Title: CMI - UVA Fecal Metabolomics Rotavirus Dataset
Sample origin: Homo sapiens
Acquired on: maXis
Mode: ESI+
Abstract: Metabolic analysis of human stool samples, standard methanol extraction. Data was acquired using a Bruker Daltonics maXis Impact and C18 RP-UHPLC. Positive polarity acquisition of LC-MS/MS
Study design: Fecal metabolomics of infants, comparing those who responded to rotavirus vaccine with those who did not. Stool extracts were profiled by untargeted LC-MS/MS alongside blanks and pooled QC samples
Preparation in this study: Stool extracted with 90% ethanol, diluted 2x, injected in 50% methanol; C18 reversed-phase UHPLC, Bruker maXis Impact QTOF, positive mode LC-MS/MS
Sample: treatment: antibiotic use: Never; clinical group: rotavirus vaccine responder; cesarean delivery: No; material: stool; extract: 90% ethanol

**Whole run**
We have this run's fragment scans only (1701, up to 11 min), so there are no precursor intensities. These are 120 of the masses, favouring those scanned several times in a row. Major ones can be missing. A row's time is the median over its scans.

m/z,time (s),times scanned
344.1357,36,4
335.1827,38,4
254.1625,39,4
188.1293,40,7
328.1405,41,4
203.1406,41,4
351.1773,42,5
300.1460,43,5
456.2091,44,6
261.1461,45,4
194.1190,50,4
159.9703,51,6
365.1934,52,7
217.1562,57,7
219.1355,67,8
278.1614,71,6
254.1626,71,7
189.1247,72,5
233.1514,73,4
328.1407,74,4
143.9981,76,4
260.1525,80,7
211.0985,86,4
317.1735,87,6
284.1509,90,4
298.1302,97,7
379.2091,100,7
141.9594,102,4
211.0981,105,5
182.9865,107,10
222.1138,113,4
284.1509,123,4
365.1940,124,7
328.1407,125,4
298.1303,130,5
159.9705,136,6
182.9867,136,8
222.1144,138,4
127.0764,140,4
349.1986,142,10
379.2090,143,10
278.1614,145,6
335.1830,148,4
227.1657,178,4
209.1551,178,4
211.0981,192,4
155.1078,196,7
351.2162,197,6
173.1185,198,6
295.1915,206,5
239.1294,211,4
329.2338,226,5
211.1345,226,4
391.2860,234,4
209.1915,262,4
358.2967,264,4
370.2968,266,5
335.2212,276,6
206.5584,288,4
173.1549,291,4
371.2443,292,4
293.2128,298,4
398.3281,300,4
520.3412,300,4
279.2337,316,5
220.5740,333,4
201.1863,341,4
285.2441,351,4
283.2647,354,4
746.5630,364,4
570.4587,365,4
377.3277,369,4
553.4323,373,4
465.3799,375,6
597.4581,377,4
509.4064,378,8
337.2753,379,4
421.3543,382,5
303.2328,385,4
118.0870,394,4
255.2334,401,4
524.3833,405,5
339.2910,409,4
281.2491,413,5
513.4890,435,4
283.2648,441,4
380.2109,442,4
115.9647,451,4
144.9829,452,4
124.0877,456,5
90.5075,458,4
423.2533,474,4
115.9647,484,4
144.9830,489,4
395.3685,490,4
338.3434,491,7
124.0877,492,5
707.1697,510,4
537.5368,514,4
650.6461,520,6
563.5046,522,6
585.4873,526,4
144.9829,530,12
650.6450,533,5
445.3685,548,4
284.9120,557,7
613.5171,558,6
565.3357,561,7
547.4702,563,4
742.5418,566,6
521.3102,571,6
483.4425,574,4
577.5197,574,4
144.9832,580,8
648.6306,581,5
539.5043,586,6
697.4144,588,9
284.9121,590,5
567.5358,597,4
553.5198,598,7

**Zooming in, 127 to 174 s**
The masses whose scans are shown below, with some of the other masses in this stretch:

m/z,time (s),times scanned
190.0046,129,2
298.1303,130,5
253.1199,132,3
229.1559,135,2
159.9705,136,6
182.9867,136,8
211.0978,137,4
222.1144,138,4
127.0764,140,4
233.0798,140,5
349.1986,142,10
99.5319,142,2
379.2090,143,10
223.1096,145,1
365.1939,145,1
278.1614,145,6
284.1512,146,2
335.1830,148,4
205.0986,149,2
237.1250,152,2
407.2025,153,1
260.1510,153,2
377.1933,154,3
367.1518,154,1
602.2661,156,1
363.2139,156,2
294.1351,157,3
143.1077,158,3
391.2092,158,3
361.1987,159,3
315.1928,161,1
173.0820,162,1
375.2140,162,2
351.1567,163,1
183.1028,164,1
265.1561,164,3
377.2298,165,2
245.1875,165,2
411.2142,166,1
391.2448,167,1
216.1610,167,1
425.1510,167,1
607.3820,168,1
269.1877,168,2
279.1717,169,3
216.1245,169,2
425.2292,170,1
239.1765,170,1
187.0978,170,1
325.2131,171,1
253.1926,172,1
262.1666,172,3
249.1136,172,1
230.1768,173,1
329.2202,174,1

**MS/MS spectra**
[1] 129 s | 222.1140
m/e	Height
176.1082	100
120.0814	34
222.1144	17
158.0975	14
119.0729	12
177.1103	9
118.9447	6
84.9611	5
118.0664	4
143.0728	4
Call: Likely formula C12H15NO3 ([M+H]+, ion C12H16NO3+). Class: Carboxylic acids and derivatives.
Candidates for C12H15NO3 [M+H]+, with the chance of each:
2-(2-oxopropylamino)-3-phenylpropanoic acid, CC(=O)CNC(Cc1ccccc1)C(=O)O (17%)
not listed (83%)

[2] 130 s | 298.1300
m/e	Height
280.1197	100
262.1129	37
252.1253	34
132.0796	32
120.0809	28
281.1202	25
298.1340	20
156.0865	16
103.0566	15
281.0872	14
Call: Composition C14H20NO6+; not identified further.

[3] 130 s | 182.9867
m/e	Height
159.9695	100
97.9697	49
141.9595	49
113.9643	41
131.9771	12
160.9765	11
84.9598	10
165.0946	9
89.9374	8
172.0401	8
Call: Reads as inorganic or metal-containing ion.

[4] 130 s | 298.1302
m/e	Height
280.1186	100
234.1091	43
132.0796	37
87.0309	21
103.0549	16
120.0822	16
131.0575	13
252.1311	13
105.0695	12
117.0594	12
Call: Composition C14H20NO6+; not identified further.

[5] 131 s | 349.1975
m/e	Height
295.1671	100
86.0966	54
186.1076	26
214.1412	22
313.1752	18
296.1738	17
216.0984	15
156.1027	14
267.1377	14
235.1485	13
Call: Precursor loses 3 H2O to 295.1671. Ion formula probably C15H29N2O7+. A better scan would help confirm this.

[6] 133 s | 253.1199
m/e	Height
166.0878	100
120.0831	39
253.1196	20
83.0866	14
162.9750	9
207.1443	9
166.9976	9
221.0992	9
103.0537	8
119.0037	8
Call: Tentatively Ser-phe, NC(CO)C(=O)NC(Cc1ccccc1)C(=O)O or a related isomer (C12H16N2O4, [M+H]+). Class: Carboxylic acids and derivatives.
Candidates for C12H16N2O4 [M+H]+, with the chance of each:
Ser-phe, NC(CO)C(=O)NC(Cc1ccccc1)C(=O)O (22%)
not listed (78%)

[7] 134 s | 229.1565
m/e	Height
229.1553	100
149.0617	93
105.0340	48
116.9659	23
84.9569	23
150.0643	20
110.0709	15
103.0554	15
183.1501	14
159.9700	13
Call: Precursor loses CH2O2 to 183.1501. No formula scored well. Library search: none.

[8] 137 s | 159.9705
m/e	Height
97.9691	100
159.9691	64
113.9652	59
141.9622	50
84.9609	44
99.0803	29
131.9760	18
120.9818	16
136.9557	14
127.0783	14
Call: Precursor loses CO to 131.9760, CH2O2 to 113.9652. No formula scored well. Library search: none.

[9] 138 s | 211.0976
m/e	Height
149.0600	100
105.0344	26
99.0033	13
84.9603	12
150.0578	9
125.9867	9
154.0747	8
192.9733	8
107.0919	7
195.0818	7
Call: Likely formula C11H14O4 ([M+H]+, ion C11H15O4+).
Candidates for C11H14O4 [M+H]+, with the chance of each:
2-(2-Hydroxyethoxy)ethyl benzoate, O=C(OCCOCCO)c1ccccc1 (48%)
not listed (52%)

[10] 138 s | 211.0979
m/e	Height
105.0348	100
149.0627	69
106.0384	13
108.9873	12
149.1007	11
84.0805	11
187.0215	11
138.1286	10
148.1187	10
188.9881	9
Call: By mass alone: 84.0805 C5H10N+. No formula scored well. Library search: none.

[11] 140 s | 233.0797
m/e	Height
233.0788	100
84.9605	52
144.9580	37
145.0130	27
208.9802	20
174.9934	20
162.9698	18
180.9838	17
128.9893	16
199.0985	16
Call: Ion formula probably C11H14NaO4+. This ion alone may not settle the call. Much of the strong signal is not assigned to this ion.

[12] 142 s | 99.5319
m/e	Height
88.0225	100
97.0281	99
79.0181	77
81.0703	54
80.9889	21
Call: No formula scored well. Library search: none.

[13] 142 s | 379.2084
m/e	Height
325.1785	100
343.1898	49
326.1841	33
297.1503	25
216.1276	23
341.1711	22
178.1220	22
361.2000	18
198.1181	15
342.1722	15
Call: Tentative formulas, best first: C16H31N2O8+ 0.35. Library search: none.

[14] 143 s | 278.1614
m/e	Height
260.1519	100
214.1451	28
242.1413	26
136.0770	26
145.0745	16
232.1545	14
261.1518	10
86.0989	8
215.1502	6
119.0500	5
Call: Likely formula C12H23NO6 ([M+H]+, ion C12H24NO6+).

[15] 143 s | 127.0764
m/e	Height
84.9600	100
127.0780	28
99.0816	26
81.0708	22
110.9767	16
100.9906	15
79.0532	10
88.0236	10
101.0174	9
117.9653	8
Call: Precursor loses CO to 99.0816, CH2O2 to 81.0708. Composition C7H11O2+; not identified further. A better scan would help confirm this.

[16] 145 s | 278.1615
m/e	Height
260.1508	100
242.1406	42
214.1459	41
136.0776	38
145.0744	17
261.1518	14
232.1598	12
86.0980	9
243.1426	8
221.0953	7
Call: Likely formula C12H23NO6 ([M+H]+, ion C12H24NO6+).

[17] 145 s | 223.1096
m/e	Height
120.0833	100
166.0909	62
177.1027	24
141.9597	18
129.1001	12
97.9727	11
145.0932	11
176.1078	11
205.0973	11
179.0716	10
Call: Likely formula C11H14N2O3 ([M+H]+, ion C11H15N2O3+). Much of the strong signal is not assigned to this ion.

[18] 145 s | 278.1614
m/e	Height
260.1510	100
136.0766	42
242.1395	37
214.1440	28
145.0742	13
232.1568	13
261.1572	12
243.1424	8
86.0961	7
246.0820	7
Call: Likely formula C12H23NO6 ([M+H]+, ion C12H24NO6+).

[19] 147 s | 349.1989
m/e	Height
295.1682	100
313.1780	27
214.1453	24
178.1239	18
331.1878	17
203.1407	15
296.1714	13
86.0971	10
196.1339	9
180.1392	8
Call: Likely formula C15H28N2O7 ([M+H]+, ion C15H29N2O7+).

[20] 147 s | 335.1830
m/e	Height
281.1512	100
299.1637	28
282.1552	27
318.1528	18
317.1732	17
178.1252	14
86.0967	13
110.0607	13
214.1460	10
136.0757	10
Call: Ion formula probably C14H27N2O7+.

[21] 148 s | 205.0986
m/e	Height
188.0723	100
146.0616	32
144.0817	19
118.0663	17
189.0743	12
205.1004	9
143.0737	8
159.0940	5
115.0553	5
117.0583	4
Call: [M+H]+, C11H12N2O2, NC(Cc1c[nH]c2ccccc12)C(=O)O, Tryptophan [level 2] The isomer O=C(O)CNCc1c[nH]c2ccccc12 fits about as well.

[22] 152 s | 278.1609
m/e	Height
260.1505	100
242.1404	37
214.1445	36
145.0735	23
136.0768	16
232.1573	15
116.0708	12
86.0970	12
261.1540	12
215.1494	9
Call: Likely formula C12H23NO6 ([M+H]+, ion C12H24NO6+).

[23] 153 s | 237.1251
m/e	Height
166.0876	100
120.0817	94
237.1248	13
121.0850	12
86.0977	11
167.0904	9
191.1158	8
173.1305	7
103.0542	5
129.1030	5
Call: Likely formula C12H16N2O3 ([M+H]+, ion C12H17N2O3+).
Candidates for C12H16N2O3 [M+H]+, with the chance of each:
Ala-phe, CC(N)C(=O)NC(Cc1ccccc1)C(=O)O (29%)
not listed (71%)

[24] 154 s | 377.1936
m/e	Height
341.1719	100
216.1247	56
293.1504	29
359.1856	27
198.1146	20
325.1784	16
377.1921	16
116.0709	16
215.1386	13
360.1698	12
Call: Likely formula C16H28N2O8 ([M+H]+, ion C16H29N2O8+).

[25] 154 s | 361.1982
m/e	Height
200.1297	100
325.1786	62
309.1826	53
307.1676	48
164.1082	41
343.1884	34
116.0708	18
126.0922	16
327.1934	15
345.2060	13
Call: Ion formula probably C16H29N2O7+.

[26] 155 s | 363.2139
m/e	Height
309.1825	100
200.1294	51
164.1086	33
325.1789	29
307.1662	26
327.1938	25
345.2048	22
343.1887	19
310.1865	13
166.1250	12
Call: Likely formula C16H30N2O7 ([M+H]+, ion C16H31N2O7+).

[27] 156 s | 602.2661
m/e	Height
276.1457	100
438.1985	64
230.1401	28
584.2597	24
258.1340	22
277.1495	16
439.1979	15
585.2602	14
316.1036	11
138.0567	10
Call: Likely formula C24H43NO16 ([M+H]+, ion C24H44NO16+).

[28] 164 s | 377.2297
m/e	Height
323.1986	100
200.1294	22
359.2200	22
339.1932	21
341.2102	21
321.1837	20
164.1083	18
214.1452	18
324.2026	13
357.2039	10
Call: Likely formula C17H32N2O7 ([M+H]+, ion C17H33N2O7+).

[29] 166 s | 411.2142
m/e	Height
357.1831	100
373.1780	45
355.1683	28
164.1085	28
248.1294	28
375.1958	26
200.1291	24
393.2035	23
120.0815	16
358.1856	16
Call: Precursor loses H2O to 393.2035, 3 H2O to 357.1831. Ion formula probably C20H31N2O7+.

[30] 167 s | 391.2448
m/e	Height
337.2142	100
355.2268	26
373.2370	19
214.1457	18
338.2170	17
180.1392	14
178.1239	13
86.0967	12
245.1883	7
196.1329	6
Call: Likely formula C18H34N2O7 ([M+H]+, ion C18H35N2O7+).

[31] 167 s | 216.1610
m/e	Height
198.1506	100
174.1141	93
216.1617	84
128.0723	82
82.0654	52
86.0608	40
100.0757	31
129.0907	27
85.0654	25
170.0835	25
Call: Composition C11H22NO3+; not identified further.

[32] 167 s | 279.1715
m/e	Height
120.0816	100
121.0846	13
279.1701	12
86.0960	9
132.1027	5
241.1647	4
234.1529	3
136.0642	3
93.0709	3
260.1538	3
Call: Level 2: H-Phe-Leu-OH | C15H22N2O3 | [M+H]+ | CC(C)CC(NC(=O)C(N)Cc1ccccc1)C(=O)O Alternative with the same formula: Phenylalanylisoleucine (CCC(C)C(NC(=O)C(N)Cc1ccccc1)C(=O)O).

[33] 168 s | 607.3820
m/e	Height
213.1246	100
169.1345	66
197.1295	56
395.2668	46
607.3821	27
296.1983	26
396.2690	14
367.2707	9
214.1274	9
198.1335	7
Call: Tentatively CC(C)C(NC(=O)C1CCCN1)C(=O)NC(C(=O)NC(C(=O)N1CCCC1C(=O)N1CCCC1C(=O)O)C(C)C)C(C)C or a related isomer (C30H50N6O7, [M+H]+). Class: Polypeptides.

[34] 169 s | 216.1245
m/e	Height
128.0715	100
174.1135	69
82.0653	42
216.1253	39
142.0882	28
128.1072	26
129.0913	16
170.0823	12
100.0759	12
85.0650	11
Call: Composition C10H18NO4+; not identified further.

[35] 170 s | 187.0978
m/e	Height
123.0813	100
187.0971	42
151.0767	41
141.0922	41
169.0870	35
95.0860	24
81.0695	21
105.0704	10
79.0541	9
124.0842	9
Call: Likely formula C9H14O4 ([M+H]+, ion C9H15O4+).
Candidates for C9H14O4 [M+H]+, with the chance of each:
3-(7-oxooxepan-2-yl)propanoic acid, O=C(O)CCC1CCCCC(=O)O1 (6%)
not listed (94%)

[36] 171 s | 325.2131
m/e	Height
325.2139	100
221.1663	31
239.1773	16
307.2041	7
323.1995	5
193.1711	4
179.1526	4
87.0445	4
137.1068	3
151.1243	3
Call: Ion formula probably C17H29N2O4+.

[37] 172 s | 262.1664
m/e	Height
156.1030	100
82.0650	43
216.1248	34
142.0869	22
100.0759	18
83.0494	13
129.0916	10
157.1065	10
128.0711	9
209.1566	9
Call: Composition C12H24NO5+; not identified further.

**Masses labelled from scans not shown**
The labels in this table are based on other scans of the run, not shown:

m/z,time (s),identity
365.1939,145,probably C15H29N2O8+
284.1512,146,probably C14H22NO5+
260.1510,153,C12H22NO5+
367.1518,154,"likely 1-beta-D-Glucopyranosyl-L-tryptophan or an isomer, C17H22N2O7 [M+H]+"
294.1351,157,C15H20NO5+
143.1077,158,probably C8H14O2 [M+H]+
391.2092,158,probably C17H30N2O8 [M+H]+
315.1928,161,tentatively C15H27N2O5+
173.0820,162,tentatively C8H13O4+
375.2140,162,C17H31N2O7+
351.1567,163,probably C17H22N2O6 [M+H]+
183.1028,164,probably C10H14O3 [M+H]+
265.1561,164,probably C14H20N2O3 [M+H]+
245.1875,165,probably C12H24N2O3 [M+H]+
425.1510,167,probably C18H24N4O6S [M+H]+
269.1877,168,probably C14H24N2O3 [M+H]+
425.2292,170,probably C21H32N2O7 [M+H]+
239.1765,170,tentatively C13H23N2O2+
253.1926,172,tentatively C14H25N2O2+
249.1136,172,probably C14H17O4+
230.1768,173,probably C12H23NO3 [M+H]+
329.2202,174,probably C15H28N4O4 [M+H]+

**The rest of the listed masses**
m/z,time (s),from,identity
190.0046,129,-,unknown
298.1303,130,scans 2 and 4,C14H20NO6+
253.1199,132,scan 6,"tentatively Ser-phe or an isomer, C12H16N2O4 [M+H]+"
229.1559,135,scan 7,unknown
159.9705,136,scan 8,unknown
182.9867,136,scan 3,probably an inorganic or metal-containing ion
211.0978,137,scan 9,probably C11H14O4 [M+H]+
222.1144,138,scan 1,probably C12H15NO3 [M+H]+
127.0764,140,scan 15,probably C7H11O2+
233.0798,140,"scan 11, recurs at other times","tentatively C11H14NaO4+ (the spectrum may be mixed) (perhaps background, or a peak's tail)"
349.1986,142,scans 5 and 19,probably C15H28N2O7 [M+H]+
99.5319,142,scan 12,unknown
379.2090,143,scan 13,unknown
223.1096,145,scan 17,probably C11H14N2O3 [M+H]+ (the spectrum may be mixed)
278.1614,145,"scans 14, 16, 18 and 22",probably C12H23NO6 [M+H]+
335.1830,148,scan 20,tentatively C14H27N2O7+
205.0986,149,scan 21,"putatively Tryptophan or an isomer, C11H12N2O2 [M+H]+"
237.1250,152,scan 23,probably C12H16N2O3 [M+H]+
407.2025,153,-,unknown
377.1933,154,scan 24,probably C16H28N2O8 [M+H]+
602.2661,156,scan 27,probably C24H43NO16 [M+H]+
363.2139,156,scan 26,probably C16H30N2O7 [M+H]+
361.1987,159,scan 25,tentatively C16H29N2O7+
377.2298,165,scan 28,probably C17H32N2O7 [M+H]+
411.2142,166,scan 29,tentatively C20H31N2O7+
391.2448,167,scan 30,probably C18H34N2O7 [M+H]+
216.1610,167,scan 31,C11H22NO3+
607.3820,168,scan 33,"tentatively CC(C)C(NC(=O)C1CCCN1)C(=O)NC(C(=O)NC(C(=O)N1CCCC1C(=O)N1CCCC1C(=O)O)C(C)C)C(C)C or an isomer, C30H50N6O7 [M+H]+"
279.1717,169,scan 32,"putatively H-Phe-Leu-OH or an isomer, C15H22N2O3 [M+H]+"
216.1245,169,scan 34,C10H18NO4+
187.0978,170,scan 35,probably C9H14O4 [M+H]+
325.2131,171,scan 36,tentatively C17H29N2O4+
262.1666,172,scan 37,C12H24NO5+